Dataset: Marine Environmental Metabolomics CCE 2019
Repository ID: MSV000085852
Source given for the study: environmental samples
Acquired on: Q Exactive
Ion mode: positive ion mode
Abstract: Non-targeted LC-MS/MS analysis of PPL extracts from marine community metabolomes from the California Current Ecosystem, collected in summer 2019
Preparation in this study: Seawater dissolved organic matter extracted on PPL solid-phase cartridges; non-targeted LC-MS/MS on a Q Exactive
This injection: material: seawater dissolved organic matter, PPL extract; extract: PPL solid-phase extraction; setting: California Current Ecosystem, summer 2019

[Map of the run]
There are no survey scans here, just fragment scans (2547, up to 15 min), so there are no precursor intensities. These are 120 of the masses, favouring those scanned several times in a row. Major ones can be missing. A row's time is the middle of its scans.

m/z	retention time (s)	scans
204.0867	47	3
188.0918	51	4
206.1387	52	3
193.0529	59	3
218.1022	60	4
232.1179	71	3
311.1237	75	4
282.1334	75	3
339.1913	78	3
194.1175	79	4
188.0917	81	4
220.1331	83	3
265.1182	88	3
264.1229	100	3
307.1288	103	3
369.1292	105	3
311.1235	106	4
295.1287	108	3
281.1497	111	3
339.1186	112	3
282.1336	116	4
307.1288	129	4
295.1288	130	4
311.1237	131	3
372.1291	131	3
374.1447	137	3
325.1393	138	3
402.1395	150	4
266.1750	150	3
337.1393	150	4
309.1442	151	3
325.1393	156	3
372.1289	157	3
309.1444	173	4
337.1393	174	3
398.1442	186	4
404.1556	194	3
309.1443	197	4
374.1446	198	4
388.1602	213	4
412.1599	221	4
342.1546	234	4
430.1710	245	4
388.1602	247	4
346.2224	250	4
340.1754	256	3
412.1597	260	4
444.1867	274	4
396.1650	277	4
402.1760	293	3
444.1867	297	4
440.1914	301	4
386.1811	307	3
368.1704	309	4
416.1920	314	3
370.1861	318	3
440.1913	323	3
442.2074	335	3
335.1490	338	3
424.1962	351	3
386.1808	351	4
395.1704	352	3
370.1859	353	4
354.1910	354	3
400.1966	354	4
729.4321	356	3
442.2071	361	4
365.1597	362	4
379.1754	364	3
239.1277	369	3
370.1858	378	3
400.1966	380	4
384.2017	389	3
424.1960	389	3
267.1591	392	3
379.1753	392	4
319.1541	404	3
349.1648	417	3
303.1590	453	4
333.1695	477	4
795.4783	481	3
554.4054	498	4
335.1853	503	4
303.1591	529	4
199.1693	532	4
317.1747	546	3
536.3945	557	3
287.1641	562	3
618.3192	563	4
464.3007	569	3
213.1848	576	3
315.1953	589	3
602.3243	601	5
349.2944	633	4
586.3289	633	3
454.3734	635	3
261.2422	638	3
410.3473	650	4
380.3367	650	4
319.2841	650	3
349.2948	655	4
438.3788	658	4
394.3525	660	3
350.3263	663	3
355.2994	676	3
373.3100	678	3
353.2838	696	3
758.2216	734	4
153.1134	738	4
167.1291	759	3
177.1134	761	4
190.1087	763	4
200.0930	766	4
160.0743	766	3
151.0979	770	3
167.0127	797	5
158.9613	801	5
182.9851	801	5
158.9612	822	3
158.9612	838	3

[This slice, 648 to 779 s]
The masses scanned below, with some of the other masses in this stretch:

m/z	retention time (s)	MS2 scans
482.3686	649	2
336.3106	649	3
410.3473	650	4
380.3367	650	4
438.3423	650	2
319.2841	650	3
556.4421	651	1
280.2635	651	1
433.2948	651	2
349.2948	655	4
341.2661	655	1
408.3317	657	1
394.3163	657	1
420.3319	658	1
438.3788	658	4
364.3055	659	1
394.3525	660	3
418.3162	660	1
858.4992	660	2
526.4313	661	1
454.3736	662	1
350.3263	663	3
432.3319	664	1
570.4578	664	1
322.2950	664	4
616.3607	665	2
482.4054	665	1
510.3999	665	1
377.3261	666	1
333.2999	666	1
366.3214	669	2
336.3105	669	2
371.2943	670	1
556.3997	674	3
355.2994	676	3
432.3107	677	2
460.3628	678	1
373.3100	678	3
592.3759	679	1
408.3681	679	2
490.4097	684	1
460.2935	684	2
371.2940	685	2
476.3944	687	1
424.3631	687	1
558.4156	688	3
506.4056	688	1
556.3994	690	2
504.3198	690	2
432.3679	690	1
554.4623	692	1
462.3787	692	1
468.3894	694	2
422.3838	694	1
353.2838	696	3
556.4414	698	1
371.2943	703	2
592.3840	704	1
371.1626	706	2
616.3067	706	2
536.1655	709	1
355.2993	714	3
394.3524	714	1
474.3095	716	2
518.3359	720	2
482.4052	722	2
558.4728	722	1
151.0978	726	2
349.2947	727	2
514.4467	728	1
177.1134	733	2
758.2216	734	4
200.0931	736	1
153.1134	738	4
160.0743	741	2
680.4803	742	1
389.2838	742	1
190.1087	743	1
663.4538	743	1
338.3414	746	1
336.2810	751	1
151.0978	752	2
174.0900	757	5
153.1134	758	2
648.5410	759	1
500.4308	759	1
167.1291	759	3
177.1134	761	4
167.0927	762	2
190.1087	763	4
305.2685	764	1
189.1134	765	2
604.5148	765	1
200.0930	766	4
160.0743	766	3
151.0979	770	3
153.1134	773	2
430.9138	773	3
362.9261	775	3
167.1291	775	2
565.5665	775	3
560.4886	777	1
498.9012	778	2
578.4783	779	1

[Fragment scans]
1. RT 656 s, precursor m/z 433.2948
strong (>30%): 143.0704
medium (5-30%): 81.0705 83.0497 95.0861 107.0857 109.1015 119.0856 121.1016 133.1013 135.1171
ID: The ion is C26H41O5+. Confidence 1.00.
Peak assignments: m/z 81.0705 C6H9+; m/z 83.0497 C5H7O+; m/z 95.0861 C7H11+; m/z 107.0857 C8H11+; m/z 109.1015 C8H13+; m/z 119.0856 C9H11+; m/z 135.1171 C10H15+; m/z 143.0704 C7H11O3+

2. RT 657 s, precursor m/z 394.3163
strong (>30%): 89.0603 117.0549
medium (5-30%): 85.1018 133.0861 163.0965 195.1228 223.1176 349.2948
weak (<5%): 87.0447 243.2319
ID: C20H44NO6+; most likely C20H40O6 as [M+NH4]+. No structure assigned. Confidence 0.99.
Peak assignments: m/z 85.1018 C6H13+; m/z 87.0447 C4H7O2+; m/z 89.0603 C4H9O2+; m/z 117.0549 C5H9O3+; m/z 163.0965 C7H15O4+; m/z 195.1228 C8H19O5+ (loss of C12H25NO); m/z 223.1176 C9H19O6+ (loss of C11H25N); m/z 243.2319 C15H31O2+ (loss of C5H13NO4); m/z 349.2948 C19H41O5+ (loss of CH3NO)
Structure candidates for C20H40O6 [M+NH4]+, most likely first: 0.12 CCCCCCCCCCCOCCOCCOCCOCC(=O)OC (in silico); 0.88 something else

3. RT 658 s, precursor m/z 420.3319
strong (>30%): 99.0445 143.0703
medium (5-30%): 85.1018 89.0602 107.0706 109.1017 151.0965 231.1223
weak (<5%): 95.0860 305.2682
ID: C22H46NO6+; most likely C22H42O6 as [M+NH4]+. No structure assigned. Confidence 0.96.
Peak assignments: m/z 85.1018 C6H13+; m/z 99.0445 C5H7O2+; m/z 107.0706 C4H11O3+; m/z 109.1017 C8H13+; m/z 143.0703 C7H11O3+; m/z 151.0965 C6H15O4+; m/z 231.1223 C11H19O5+

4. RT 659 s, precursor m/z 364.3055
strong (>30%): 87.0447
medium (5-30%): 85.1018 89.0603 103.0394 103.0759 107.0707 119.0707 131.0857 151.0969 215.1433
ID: Best ion formula, uncertain: C19H42NO5+. Confidence 0.68.
Peak assignments: m/z 85.1018 C6H13+; m/z 87.0447 C4H7O2+; m/z 103.0394 C4H7O3+; m/z 103.0759 C5H11O2+; m/z 107.0707 C4H11O3+; m/z 119.0707 C5H11O3+; m/z 131.0857 C10H11+; m/z 151.0969 C6H15O4+

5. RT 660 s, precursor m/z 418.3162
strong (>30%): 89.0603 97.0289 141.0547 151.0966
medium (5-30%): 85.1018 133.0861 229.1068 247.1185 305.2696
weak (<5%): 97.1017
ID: C22H44NO6+; most likely C22H40O6 as [M+NH4]+. No structure assigned. Confidence 0.86.
Peak assignments: m/z 85.1018 C6H13+; m/z 97.0289 C5H5O2+; m/z 97.1017 C7H13+; m/z 141.0547 C7H9O3+; m/z 151.0966 C6H15O4+; m/z 229.1068 C11H17O5+; m/z 247.1185 C11H19O6+ (loss of C11H25N); m/z 305.2696 C17H37O4+ (loss of C5H7NO2)

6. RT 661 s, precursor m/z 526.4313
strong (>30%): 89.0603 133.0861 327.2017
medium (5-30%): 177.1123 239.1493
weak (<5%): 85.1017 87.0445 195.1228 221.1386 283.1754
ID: C27H60NO8+; most likely C27H56O8 as [M+NH4]+. No structure assigned. Confidence 0.99. Class: Organooxygen compounds.
Peak assignments: m/z 239.1493 C10H23O6+; m/z 283.1754 C12H27O7+; m/z 327.2017 C14H31O8+ (loss of C13H29N)
Structure candidates for C27H56O8 [M+NH4]+, most likely first: 0.19 CCCCCCCCCCCCCOCCOCCOCCOCCOCCOCCOCCO; 0.10 CCCCCCCCCCCC(C)OCCOCCOCCOCCOCCOCCOCCO (in silico); 0.71 something else

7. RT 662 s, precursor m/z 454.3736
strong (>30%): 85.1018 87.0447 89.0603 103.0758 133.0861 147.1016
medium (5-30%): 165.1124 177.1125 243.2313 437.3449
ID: C23H52NO7+; most likely C23H48O7 as [M+NH4]+. No structure assigned. Confidence 0.97.
Peak assignments: m/z 85.1018 C6H13+; m/z 87.0447 C4H7O2+; m/z 89.0603 C4H9O2+; m/z 103.0758 C5H11O2+; m/z 147.1016 C7H15O3+; m/z 165.1124 C7H17O4+; m/z 177.1125 C8H17O4+

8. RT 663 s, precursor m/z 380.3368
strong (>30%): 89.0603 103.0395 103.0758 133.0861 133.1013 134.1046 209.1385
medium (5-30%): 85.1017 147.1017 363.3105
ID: C20H46NO5+; most likely C20H42O5 as [M+NH4]+. No structure assigned. Confidence 0.93. Class: Organooxygen compounds.
Peak assignments: m/z 85.1017 C6H13+; m/z 103.0395 C4H7O3+; m/z 103.0758 C5H11O2+; m/z 147.1017 C7H15O3+; m/z 209.1385 C9H21O5+ (loss of C11H25N); m/z 363.3105 C20H43O5+ (loss of NH3)
Structure candidates for C20H42O5 [M+NH4]+, most likely first: 0.06 1-[2-[2-[2-(2-methoxyethoxy)ethoxy]ethoxy]ethoxy]undecane, CCCCCCCCCCCOCCOCCOCCOCCOC; 0.06 3,6,9,12-Tetraoxatetracosan-1-ol, CCCCCCCCCCCCOCCOCCOCCOCCO; 0.88 something else

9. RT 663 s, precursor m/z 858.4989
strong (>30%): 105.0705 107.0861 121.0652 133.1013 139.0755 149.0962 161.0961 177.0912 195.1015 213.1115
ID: C47H72NO13+; most likely C47H68O13 as [M+NH4]+. No structure assigned. Confidence 0.95.
Peak assignments: m/z 105.0705 C8H9+; m/z 107.0861 C8H11+; m/z 121.0652 C8H9O+; m/z 139.0755 C8H11O2+; m/z 149.0962 C10H13O+; m/z 161.0961 C11H13O+; m/z 177.0912 C11H13O2+; m/z 195.1015 C11H15O3+

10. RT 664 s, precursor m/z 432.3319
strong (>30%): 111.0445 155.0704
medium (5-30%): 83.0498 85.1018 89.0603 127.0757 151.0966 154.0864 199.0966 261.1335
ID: Best ion formula, uncertain: C23H46NO6+. Confidence 0.89.
Peak assignments: m/z 83.0498 C5H7O+; m/z 85.1018 C6H13+; m/z 111.0445 C6H7O2+; m/z 127.0757 C7H11O2+; m/z 151.0966 C6H15O4+; m/z 154.0864 C8H12NO2+; m/z 155.0704 C8H11O3+; m/z 199.0966 C10H15O4+; m/z 261.1335 C12H21O6+ (loss of C11H25N)

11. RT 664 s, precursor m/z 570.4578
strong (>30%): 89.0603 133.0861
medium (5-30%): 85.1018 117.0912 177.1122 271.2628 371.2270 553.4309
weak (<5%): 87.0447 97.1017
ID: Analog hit: Polidocanol | CCCCCCCCCCCCOCCOCCOCCOCCOCCOCCOCCOCCOCCO | [M+NH4]+ | delta -30.0106 | -CH2O. That gives C29H60O9 ([M+NH4]+). The link is tentative.
Peak assignments: m/z 85.1018 C6H13+; m/z 87.0447 C4H7O2+; m/z 89.0603 C4H9O2+; m/z 97.1017 C7H13+; m/z 117.0912 C6H13O2+; m/z 177.1122 C8H17O4+; m/z 553.4309 C29H61O9+ (loss of NH3)

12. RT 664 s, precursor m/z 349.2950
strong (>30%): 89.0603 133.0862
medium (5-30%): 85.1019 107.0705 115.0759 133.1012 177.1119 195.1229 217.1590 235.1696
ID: C19H41O5+; most likely C19H40O5 as [M+H]+. No structure assigned. Confidence 0.96. Class: Organooxygen compounds.
Peak assignments: m/z 85.1019 C6H13+; m/z 107.0705 C4H11O3+; m/z 115.0759 C6H11O2+; m/z 195.1229 C8H19O5+ (loss of C11H22)
Structure candidates for C19H40O5 [M+H]+, most likely first: 0.47 2-[2-[2-(2-undecoxyethoxy)ethoxy]ethoxy]ethanol, CCCCCCCCCCCOCCOCCOCCOCCO; 0.53 something else

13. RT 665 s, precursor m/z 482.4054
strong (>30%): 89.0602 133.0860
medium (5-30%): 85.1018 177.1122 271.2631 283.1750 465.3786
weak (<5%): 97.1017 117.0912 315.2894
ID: C25H56NO7+; most likely C25H52O7 as [M+NH4]+. No structure assigned. Confidence 0.99.
Peak assignments: m/z 85.1018 C6H13+; m/z 97.1017 C7H13+; m/z 283.1750 C12H27O7+ (loss of C13H29N); m/z 465.3786 C25H53O7+ (loss of NH3)

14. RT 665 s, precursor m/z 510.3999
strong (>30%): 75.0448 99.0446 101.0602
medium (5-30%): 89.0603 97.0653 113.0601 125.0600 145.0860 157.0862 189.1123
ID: C26H56NO8+; most likely C26H52O8 as [M+NH4]+. No structure assigned. Confidence 0.98.
Peak assignments: m/z 75.0448 C3H7O2+; m/z 89.0603 C4H9O2+; m/z 97.0653 C6H9O+; m/z 99.0446 C5H7O2+; m/z 101.0602 C5H9O2+; m/z 113.0601 C6H9O2+; m/z 125.0600 C7H9O2+; m/z 157.0862 C8H13O3+; m/z 189.1123 C9H17O4+

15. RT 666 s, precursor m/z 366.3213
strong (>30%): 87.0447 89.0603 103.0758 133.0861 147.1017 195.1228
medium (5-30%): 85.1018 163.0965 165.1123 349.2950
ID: C19H44NO5+; most likely C19H40O5 as [M+NH4]+. No structure assigned. Confidence 0.99.
Peak assignments: m/z 85.1018 C6H13+; m/z 87.0447 C4H7O2+; m/z 103.0758 C5H11O2+; m/z 147.1017 C7H15O3+; m/z 163.0965 C7H15O4+; m/z 165.1123 C7H17O4+; m/z 195.1228 C8H19O5+ (loss of C11H25N); m/z 349.2950 C19H41O5+ (loss of NH3)

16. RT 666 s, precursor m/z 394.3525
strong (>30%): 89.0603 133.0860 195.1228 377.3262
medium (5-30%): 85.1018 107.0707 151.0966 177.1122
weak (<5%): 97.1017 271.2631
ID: C21H48NO5+; most likely C21H44O5 as [M+NH4]+. No structure assigned. Confidence 0.95.
Peak assignments: m/z 85.1018 C6H13+; m/z 107.0707 C4H11O3+; m/z 151.0966 C6H15O4+; m/z 195.1228 C8H19O5+ (loss of C13H29N); m/z 377.3262 C21H45O5+ (loss of NH3)
Structure candidates for C21H44O5 [M+NH4]+, most likely first: 0.13 2-[2-[2-(2-tridecoxyethoxy)ethoxy]ethoxy]ethanol, CCCCCCCCCCCCCOCCOCCOCCOCCO; 0.06 2-[2-[2-(2-tridecan-7-yloxyethoxy)ethoxy]ethoxy]ethanol, CCCCCCC(CCCCCC)OCCOCCOCCOCCO; 0.04 CCCCCCCCCCCC(C)OCCOCCOCCOCCO (in silico); 0.77 something else

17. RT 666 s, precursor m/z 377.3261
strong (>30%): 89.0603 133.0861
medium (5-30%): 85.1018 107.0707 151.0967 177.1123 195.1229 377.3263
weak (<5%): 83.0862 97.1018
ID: The ion is C21H45O5+. Confidence 1.00.
Peak assignments: m/z 85.1018 C6H13+; m/z 107.0707 C4H11O3+; m/z 151.0967 C6H15O4+; m/z 195.1229 C8H19O5+ (loss of C13H26); m/z 377.3263 precursor

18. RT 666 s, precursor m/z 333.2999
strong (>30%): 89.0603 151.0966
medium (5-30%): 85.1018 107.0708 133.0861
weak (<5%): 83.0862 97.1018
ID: The ion is C19H41O4+. Confidence 1.00.
Peak assignments: m/z 85.1018 C6H13+; m/z 107.0708 C4H11O3+; m/z 151.0966 C6H15O4+ (loss of C13H26)

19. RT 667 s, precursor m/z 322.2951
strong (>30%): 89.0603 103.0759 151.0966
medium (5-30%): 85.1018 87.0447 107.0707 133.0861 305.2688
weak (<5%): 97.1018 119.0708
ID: C17H40NO4+; most likely C17H36O4 as [M+NH4]+. No structure assigned. Confidence 0.94.
Peak assignments: m/z 85.1018 C6H13+; m/z 87.0447 C4H7O2+; m/z 103.0759 C5H11O2+; m/z 107.0707 C4H11O3+; m/z 119.0708 C5H11O3+; m/z 151.0966 C6H15O4+ (loss of C11H25N); m/z 305.2688 C17H37O4+ (loss of NH3)

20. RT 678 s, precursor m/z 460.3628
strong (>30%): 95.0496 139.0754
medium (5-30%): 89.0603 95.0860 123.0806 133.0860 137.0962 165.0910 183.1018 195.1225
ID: Best ion formula, uncertain: C25H50NO6+. Confidence 0.72.
Peak assignments: m/z 95.0496 C6H7O+; m/z 95.0860 C7H11+; m/z 123.0806 C8H11O+; m/z 137.0962 C9H13O+; m/z 139.0754 C8H11O2+; m/z 165.0910 C10H13O2+; m/z 183.1018 C10H15O3+; m/z 195.1225 C8H19O5+

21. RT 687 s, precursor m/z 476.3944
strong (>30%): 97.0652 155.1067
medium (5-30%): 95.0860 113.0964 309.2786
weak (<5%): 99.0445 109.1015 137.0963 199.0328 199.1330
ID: Best ion formula, uncertain: C26H54NO6+. This ion alone may not settle the call. Confidence 0.90.
Peak assignments: m/z 95.0860 C7H11+; m/z 97.0652 C6H9O+; m/z 113.0964 C7H13O+; m/z 155.1067 C9H15O2+

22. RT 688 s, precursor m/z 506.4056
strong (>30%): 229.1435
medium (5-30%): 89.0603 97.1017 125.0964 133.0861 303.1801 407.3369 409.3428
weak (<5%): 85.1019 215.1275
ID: C27H56NO7+; most likely C27H52O7 as [M+NH4]+. No structure assigned. Confidence 0.99.
Peak assignments: m/z 85.1019 C6H13+; m/z 97.1017 C7H13+; m/z 125.0964 C8H13O+; m/z 215.1275 C11H19O4+; m/z 229.1435 C12H21O4+; m/z 407.3369 C22H47O6+ (loss of C5H9NO)

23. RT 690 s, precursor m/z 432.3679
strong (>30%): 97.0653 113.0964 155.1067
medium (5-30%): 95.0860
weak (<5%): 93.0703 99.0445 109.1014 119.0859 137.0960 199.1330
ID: Best ion formula, uncertain: C24H50NO5+. This ion alone may not settle the call. Confidence 0.75.
Peak assignments: m/z 95.0860 C7H11+; m/z 97.0653 C6H9O+; m/z 113.0964 C7H13O+; m/z 137.0960 C9H13O+; m/z 155.1067 C9H15O2+

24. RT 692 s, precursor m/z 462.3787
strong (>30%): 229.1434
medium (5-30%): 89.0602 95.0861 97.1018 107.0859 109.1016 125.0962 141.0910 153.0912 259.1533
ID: C25H52NO6+; most likely C25H48O6 as [M+NH4]+. No structure assigned. Confidence 0.93.
Peak assignments: m/z 95.0861 C7H11+; m/z 97.1018 C7H13+; m/z 107.0859 C8H11+; m/z 109.1016 C8H13+; m/z 125.0962 C8H13O+; m/z 141.0910 C8H13O2+; m/z 153.0912 C9H13O2+; m/z 229.1434 C12H21O4+

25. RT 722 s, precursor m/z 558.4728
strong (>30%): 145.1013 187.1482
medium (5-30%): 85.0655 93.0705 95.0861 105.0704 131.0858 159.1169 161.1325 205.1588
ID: Best ion formula, uncertain: C32H64NO6+. This ion alone may not settle the call. Confidence 0.82.
Peak assignments: m/z 85.0655 C5H9O+; m/z 93.0705 C7H9+; m/z 95.0861 C7H11+; m/z 105.0704 C8H9+; m/z 131.0858 C10H11+; m/z 159.1169 C12H15+; m/z 161.1325 C12H17+; m/z 187.1482 C14H19+; m/z 205.1588 C14H21O+

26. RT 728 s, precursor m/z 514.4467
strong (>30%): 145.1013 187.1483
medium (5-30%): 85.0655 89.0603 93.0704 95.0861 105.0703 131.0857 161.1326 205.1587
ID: Level 4: C30H60NO5+.
Peak assignments: m/z 85.0655 C5H9O+; m/z 93.0704 C7H9+; m/z 95.0861 C7H11+; m/z 105.0703 C8H9+; m/z 131.0857 C10H11+; m/z 161.1326 C12H17+; m/z 187.1483 C14H19+; m/z 205.1587 C14H21O+

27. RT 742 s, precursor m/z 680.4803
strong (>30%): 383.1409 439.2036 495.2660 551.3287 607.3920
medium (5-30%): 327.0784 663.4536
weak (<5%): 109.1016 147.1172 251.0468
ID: [M+NH4]+ of C42H63O4P, probably Tris(2,4-di-tert-butylphenyl)phosphate, CC(C)(C)c1ccc(OP(=O)(Oc2ccc(C(C)(C)C)cc2C(C)(C)C)Oc2ccc(C(C)(C)C)cc2C(C)(C)C)c(C(C)(C)C)c1. Confidence 0.84.
Peak assignments: m/z 327.0784 C18H16O4P+; m/z 383.1409 C22H24O4P+; m/z 439.2036 C26H32O4P+; m/z 495.2660 C30H40O4P+ (loss of C12H27N); m/z 551.3287 C34H48O4P+ (loss of C8H19N); m/z 607.3920 C38H56O4P+ (loss of C4H11N); m/z 663.4536 C42H64O4P+ (loss of NH3)
Structure candidates for C42H63O4P [M+NH4]+, most likely first: 0.84 Tris(2,4-di-tert-butylphenyl)phosphate, CC(C)(C)c1ccc(OP(=O)(Oc2ccc(C(C)(C)C)cc2C(C)(C)C)Oc2ccc(C(C)(C)C)cc2C(C)(C)C)c(C(C)(C)C)c1; 0.16 something else

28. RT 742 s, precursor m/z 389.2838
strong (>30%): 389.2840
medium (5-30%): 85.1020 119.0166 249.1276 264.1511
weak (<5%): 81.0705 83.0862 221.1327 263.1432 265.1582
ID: C28H37O+; most likely C28H36O as [M+H]+. No structure assigned. Confidence 0.84.
Peak assignments: m/z 81.0705 C6H9+; m/z 83.0862 C6H11+; m/z 85.1020 C6H13+; m/z 221.1327 C17H17+ (loss of C11H20O); m/z 249.1276 C18H17O+ (loss of C10H20); m/z 263.1432 C19H19O+ (loss of C9H18); m/z 264.1511 C19H20O+•; m/z 389.2840 precursor
Structure candidates, most likely first: 0.14 CC(C)C(C)C=CC(C)C1CC=C2C3=C(C=CC21C)C1(C)CCC(=O)C=C1C=C3 as [M+H]+ (in silico); 0.03 Colletosterol A, CC(C)C(C)C=CC(C)C1CC(=O)C2=C3C=CC4=CC(O)CCC4(C)C3(O)CCC21C as [M+H-2H2O]+; 0.83 something else

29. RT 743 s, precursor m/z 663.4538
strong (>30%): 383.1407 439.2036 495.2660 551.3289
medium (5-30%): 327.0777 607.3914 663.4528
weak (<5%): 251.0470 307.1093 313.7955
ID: Elutes with scan 27, and the two masses fit one molecule, C42H63O4P, as [M+NH4]+ there and [M+H]+ here. Neutral formula C42H63O4P ([M+H]+); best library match Tris(2,4-di-tert-butylphenyl)phosphate, SMILES CC(C)(C)c1ccc(OP(=O)(Oc2ccc(C(C)(C)C)cc2C(C)(C)C)Oc2ccc(C(C)(C)C)cc2C(C)(C)C)c(C(C)(C)C)c1.
Peak assignments: m/z 383.1407 C22H24O4P+; m/z 439.2036 C26H32O4P+; m/z 495.2660 C30H40O4P+ (loss of C12H24); m/z 551.3289 C34H48O4P+ (loss of C8H16); m/z 607.3914 C38H56O4P+ (loss of C4H8); m/z 663.4528 precursor

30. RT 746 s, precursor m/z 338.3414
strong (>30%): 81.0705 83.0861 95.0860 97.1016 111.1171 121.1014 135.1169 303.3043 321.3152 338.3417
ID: C22H44NO+; most likely C22H43NO as [M+H]+. No structure assigned. Confidence 0.98. Class: Fatty Acyls.
Peak assignments: m/z 81.0705 C6H9+; m/z 83.0861 C6H11+; m/z 95.0860 C7H11+; m/z 97.1016 C7H13+; m/z 111.1171 C8H15+; m/z 135.1169 C10H15+; m/z 321.3152 C22H41O+ (loss of NH3); m/z 338.3417 precursor

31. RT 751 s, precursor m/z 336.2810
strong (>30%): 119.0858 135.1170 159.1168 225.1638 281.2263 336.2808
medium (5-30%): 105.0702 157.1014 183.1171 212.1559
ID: Small ions: 135.1170 C10H15+, 119.0858 C9H11+, 105.0702 C8H9+. No formula scored well. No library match.

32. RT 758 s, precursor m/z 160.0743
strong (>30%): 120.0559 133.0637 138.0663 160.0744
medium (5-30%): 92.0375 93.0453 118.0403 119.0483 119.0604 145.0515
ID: Neutral losses: HCN to 133.0637. Small ions: 145.0515 C7H5N4+, 120.0559 C6H6N3+, 119.0604 C7H7N2+, 118.0403 C6H4N3+, 93.0453 C5H5N2+. No formula scored well. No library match.

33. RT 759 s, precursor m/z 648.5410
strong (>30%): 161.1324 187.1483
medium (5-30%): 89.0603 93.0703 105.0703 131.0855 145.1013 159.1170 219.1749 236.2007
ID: Ranked ion formulas (unconfirmed): C36H74NO8+ 0.82. Assuming C36H74NO8+: assigned product ions: 236.2007 C15H26NO+, 219.1749 C15H23O+, 187.1483 C14H19+, 161.1324 C12H17+, 159.1170 C12H15+, 131.0855 C10H11+, 105.0703 C8H9+, 93.0703 C7H9+. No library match.

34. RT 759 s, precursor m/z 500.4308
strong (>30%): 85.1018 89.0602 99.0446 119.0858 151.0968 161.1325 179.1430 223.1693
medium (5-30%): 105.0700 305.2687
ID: Formula only (level 4): ion C29H58NO5+; adduct uncertain.
Peak assignments: m/z 85.1018 C6H13+; m/z 99.0446 C5H7O2+; m/z 105.0700 C8H9+; m/z 119.0858 C9H11+; m/z 151.0968 C6H15O4+; m/z 161.1325 C12H17+; m/z 179.1430 C12H19O+; m/z 223.1693 C14H23O2+; m/z 305.2687 C17H37O4+ (loss of C12H21NO)

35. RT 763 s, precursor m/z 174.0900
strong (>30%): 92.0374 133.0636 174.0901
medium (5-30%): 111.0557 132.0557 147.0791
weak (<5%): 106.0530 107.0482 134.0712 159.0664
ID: Neutral losses: HCN to 147.0791. Small ions: 134.0712 C7H8N3+, 132.0557 C7H6N3+. No formula scored well. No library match.

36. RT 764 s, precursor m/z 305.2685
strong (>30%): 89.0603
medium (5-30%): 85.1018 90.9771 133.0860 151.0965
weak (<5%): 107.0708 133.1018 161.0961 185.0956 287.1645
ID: Tentatively 2-[2-(2-undecoxyethoxy)ethoxy]ethanol, CCCCCCCCCCCOCCOCCOCCO or a related isomer (C17H36O4, [M+H]+). Confidence 0.52.
Peak assignments: m/z 85.1018 C6H13+; m/z 107.0708 C4H11O3+ (loss of C13H26O); m/z 151.0965 C6H15O4+ (loss of C11H22)
Structure candidates for C17H36O4 [M+H]+, most likely first: 0.37 2-[2-(2-undecoxyethoxy)ethoxy]ethanol, CCCCCCCCCCCOCCOCCOCCO; 0.04 2-[2-[2-(8-methyldecoxy)ethoxy]ethoxy]ethanol, CCC(C)CCCCCCCOCCOCCOCCO; 0.03 2-[2-[2-(2-methyldecoxy)ethoxy]ethoxy]ethanol, CCCCCCCCC(C)COCCOCCOCCO; 0.56 something else

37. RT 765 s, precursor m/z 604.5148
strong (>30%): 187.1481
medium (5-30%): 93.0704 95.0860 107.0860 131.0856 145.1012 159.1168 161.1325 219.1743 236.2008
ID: Best formula C34H66O7 as [M+NH4]+; not identified further.
Peak assignments: m/z 93.0704 C7H9+; m/z 95.0860 C7H11+; m/z 107.0860 C8H11+; m/z 131.0856 C10H11+; m/z 159.1168 C12H15+; m/z 161.1325 C12H17+; m/z 187.1481 C14H19+; m/z 219.1743 C15H23O+; m/z 236.2008 C15H26NO+

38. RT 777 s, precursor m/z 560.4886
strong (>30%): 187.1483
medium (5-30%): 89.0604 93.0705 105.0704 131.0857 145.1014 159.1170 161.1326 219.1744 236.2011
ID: The ion is best explained as C32H66NO6+.
Peak assignments: m/z 93.0705 C7H9+; m/z 105.0704 C8H9+; m/z 131.0857 C10H11+; m/z 159.1170 C12H15+; m/z 161.1326 C12H17+; m/z 187.1483 C14H19+; m/z 219.1744 C15H23O+; m/z 236.2011 C15H26NO+

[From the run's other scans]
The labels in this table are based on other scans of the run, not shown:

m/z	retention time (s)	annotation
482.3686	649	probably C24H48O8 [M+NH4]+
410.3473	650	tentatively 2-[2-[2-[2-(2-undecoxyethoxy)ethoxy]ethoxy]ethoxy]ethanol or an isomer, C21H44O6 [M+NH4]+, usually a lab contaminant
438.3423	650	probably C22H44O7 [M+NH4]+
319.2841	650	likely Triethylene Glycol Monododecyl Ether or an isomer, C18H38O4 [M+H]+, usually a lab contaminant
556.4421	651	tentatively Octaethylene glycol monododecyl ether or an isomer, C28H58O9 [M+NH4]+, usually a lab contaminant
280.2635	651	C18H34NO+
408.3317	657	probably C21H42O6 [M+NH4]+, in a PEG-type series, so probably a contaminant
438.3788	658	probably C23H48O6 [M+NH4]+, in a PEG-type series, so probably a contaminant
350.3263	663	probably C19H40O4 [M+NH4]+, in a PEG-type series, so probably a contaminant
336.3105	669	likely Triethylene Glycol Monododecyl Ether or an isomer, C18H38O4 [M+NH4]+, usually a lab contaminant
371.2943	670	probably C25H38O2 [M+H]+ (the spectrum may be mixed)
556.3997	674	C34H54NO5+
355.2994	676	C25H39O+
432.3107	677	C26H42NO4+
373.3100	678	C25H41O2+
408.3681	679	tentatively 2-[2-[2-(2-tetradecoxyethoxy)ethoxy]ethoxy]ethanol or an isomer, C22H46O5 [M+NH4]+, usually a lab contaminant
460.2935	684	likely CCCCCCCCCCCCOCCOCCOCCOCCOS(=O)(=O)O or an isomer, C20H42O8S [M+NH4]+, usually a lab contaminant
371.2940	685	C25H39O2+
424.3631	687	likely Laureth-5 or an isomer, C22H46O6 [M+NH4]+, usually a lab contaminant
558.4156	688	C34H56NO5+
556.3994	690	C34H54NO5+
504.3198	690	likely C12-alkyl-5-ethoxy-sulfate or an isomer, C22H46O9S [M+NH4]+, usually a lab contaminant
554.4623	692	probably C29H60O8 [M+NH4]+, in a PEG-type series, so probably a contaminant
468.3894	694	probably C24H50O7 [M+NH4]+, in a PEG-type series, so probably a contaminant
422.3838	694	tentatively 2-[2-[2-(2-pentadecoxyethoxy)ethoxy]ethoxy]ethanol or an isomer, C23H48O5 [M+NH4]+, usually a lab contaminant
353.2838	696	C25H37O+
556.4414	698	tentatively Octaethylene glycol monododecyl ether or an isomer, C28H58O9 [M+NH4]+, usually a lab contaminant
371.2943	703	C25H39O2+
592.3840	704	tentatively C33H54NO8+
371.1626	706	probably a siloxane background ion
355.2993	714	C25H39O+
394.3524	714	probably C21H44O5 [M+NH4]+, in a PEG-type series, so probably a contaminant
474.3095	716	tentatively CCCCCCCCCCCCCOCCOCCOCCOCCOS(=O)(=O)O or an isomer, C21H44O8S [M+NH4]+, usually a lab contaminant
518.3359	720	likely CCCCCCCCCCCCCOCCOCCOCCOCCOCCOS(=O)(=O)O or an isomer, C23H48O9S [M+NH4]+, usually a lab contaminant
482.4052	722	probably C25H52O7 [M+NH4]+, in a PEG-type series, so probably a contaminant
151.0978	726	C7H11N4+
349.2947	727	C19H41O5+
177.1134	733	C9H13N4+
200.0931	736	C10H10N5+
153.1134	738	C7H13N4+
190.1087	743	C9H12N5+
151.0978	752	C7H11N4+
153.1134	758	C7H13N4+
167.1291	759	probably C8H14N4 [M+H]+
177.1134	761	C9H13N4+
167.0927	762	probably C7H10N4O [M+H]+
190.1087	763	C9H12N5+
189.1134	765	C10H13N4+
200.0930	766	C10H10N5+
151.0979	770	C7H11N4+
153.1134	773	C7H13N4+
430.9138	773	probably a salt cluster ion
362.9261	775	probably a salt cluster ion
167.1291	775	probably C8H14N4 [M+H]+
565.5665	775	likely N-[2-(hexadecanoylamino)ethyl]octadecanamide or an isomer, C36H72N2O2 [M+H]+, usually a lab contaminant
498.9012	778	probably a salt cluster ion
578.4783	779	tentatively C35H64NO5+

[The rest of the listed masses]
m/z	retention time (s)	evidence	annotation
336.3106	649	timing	probably [M+NH4]+ of the molecule that gives 319.2841 (likely Triethylene Glycol Monododecyl Ether or an isomer), usually a lab contaminant
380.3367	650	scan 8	probably C20H42O5 [M+NH4]+, in a PEG-type series, so probably a contaminant
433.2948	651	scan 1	C26H41O5+
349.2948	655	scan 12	probably C19H40O5 [M+H]+
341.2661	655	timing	probably [M+Na]+ of the molecule that gives 319.2841 (likely Triethylene Glycol Monododecyl Ether or an isomer), usually a lab contaminant
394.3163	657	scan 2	probably C20H40O6 [M+NH4]+
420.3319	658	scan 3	probably C22H42O6 [M+NH4]+
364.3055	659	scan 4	tentatively C19H42NO5+, in a PEG-type series, so probably a contaminant
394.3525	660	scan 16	probably C21H44O5 [M+NH4]+, in a PEG-type series, so probably a contaminant
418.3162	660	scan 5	probably C22H40O6 [M+NH4]+
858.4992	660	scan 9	probably C47H68O13 [M+NH4]+
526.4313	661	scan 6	probably C27H56O8 [M+NH4]+, in a PEG-type series, so probably a contaminant
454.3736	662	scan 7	probably C23H48O7 [M+NH4]+, in a PEG-type series, so probably a contaminant
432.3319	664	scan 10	tentatively C23H46NO6+
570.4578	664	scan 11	probably C29H60O9 [M+NH4]+, in a PEG-type series, so probably a contaminant
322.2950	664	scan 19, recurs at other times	probably C17H36O4 [M+NH4]+ (perhaps background, or a peak's tail)
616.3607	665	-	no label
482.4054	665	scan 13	probably C25H52O7 [M+NH4]+, in a PEG-type series, so probably a contaminant
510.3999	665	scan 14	probably C26H52O8 [M+NH4]+
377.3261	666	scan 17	C21H45O5+
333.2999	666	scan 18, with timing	probably [M+H]+ of the molecule that gives 350.3263 (C19H40O4), in a PEG-type series, so probably a contaminant
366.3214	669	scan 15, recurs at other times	probably C19H40O5 [M+NH4]+ (perhaps background, or a peak's tail)
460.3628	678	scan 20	tentatively C25H50NO6+
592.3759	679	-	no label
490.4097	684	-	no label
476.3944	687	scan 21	tentatively C26H54NO6+
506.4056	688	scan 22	probably C27H52O7 [M+NH4]+
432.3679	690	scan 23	tentatively C24H50NO5+
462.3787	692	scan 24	probably C25H48O6 [M+NH4]+
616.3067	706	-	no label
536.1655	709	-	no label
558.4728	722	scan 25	tentatively C32H64NO6+
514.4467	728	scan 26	C30H60NO5+
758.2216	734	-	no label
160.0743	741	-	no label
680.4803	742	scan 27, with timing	probably [M+NH4]+ of the molecule that gives 663.4538 (putatively Tris(2,4-di-tert-butylphenyl)phosphate), usually a lab contaminant
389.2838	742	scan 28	probably C28H36O [M+H]+
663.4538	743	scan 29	putatively Tris(2,4-di-tert-butylphenyl)phosphate, C42H63O4P [M+H]+, usually a lab contaminant
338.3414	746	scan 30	probably C22H43NO [M+H]+
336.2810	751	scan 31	no label
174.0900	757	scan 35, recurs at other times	no label (perhaps background, or a peak's tail)
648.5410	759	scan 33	no label
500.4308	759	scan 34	C29H58NO5+
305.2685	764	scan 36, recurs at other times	tentatively 2-[2-(2-undecoxyethoxy)ethoxy]ethanol or an isomer, C17H36O4 [M+H]+, usually a lab contaminant (perhaps background, or a peak's tail)
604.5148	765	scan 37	probably C34H66O7 [M+NH4]+
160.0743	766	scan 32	no label
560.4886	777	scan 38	C32H66NO6+

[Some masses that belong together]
- At 650 s, 3 masses probably come from one molecule, likely Triethylene Glycol Monododecyl Ether or an isomer (C18H38O4), usually a lab contaminant: 319.2841 [M+H]+, 341.2661 [M+Na]+ and 336.3106 [M+NH4]+.
- At 663 s, 2 masses probably come from one molecule, C19H40O4, in a PEG-type series, so probably a contaminant: 350.3263 [M+NH4]+ and 333.2999 [M+H]+.
- At 743 s, 2 masses probably come from one molecule, putatively Tris(2,4-di-tert-butylphenyl)phosphate (C42H63O4P), usually a lab contaminant: 663.4538 [M+H]+ and 680.4803 [M+NH4]+.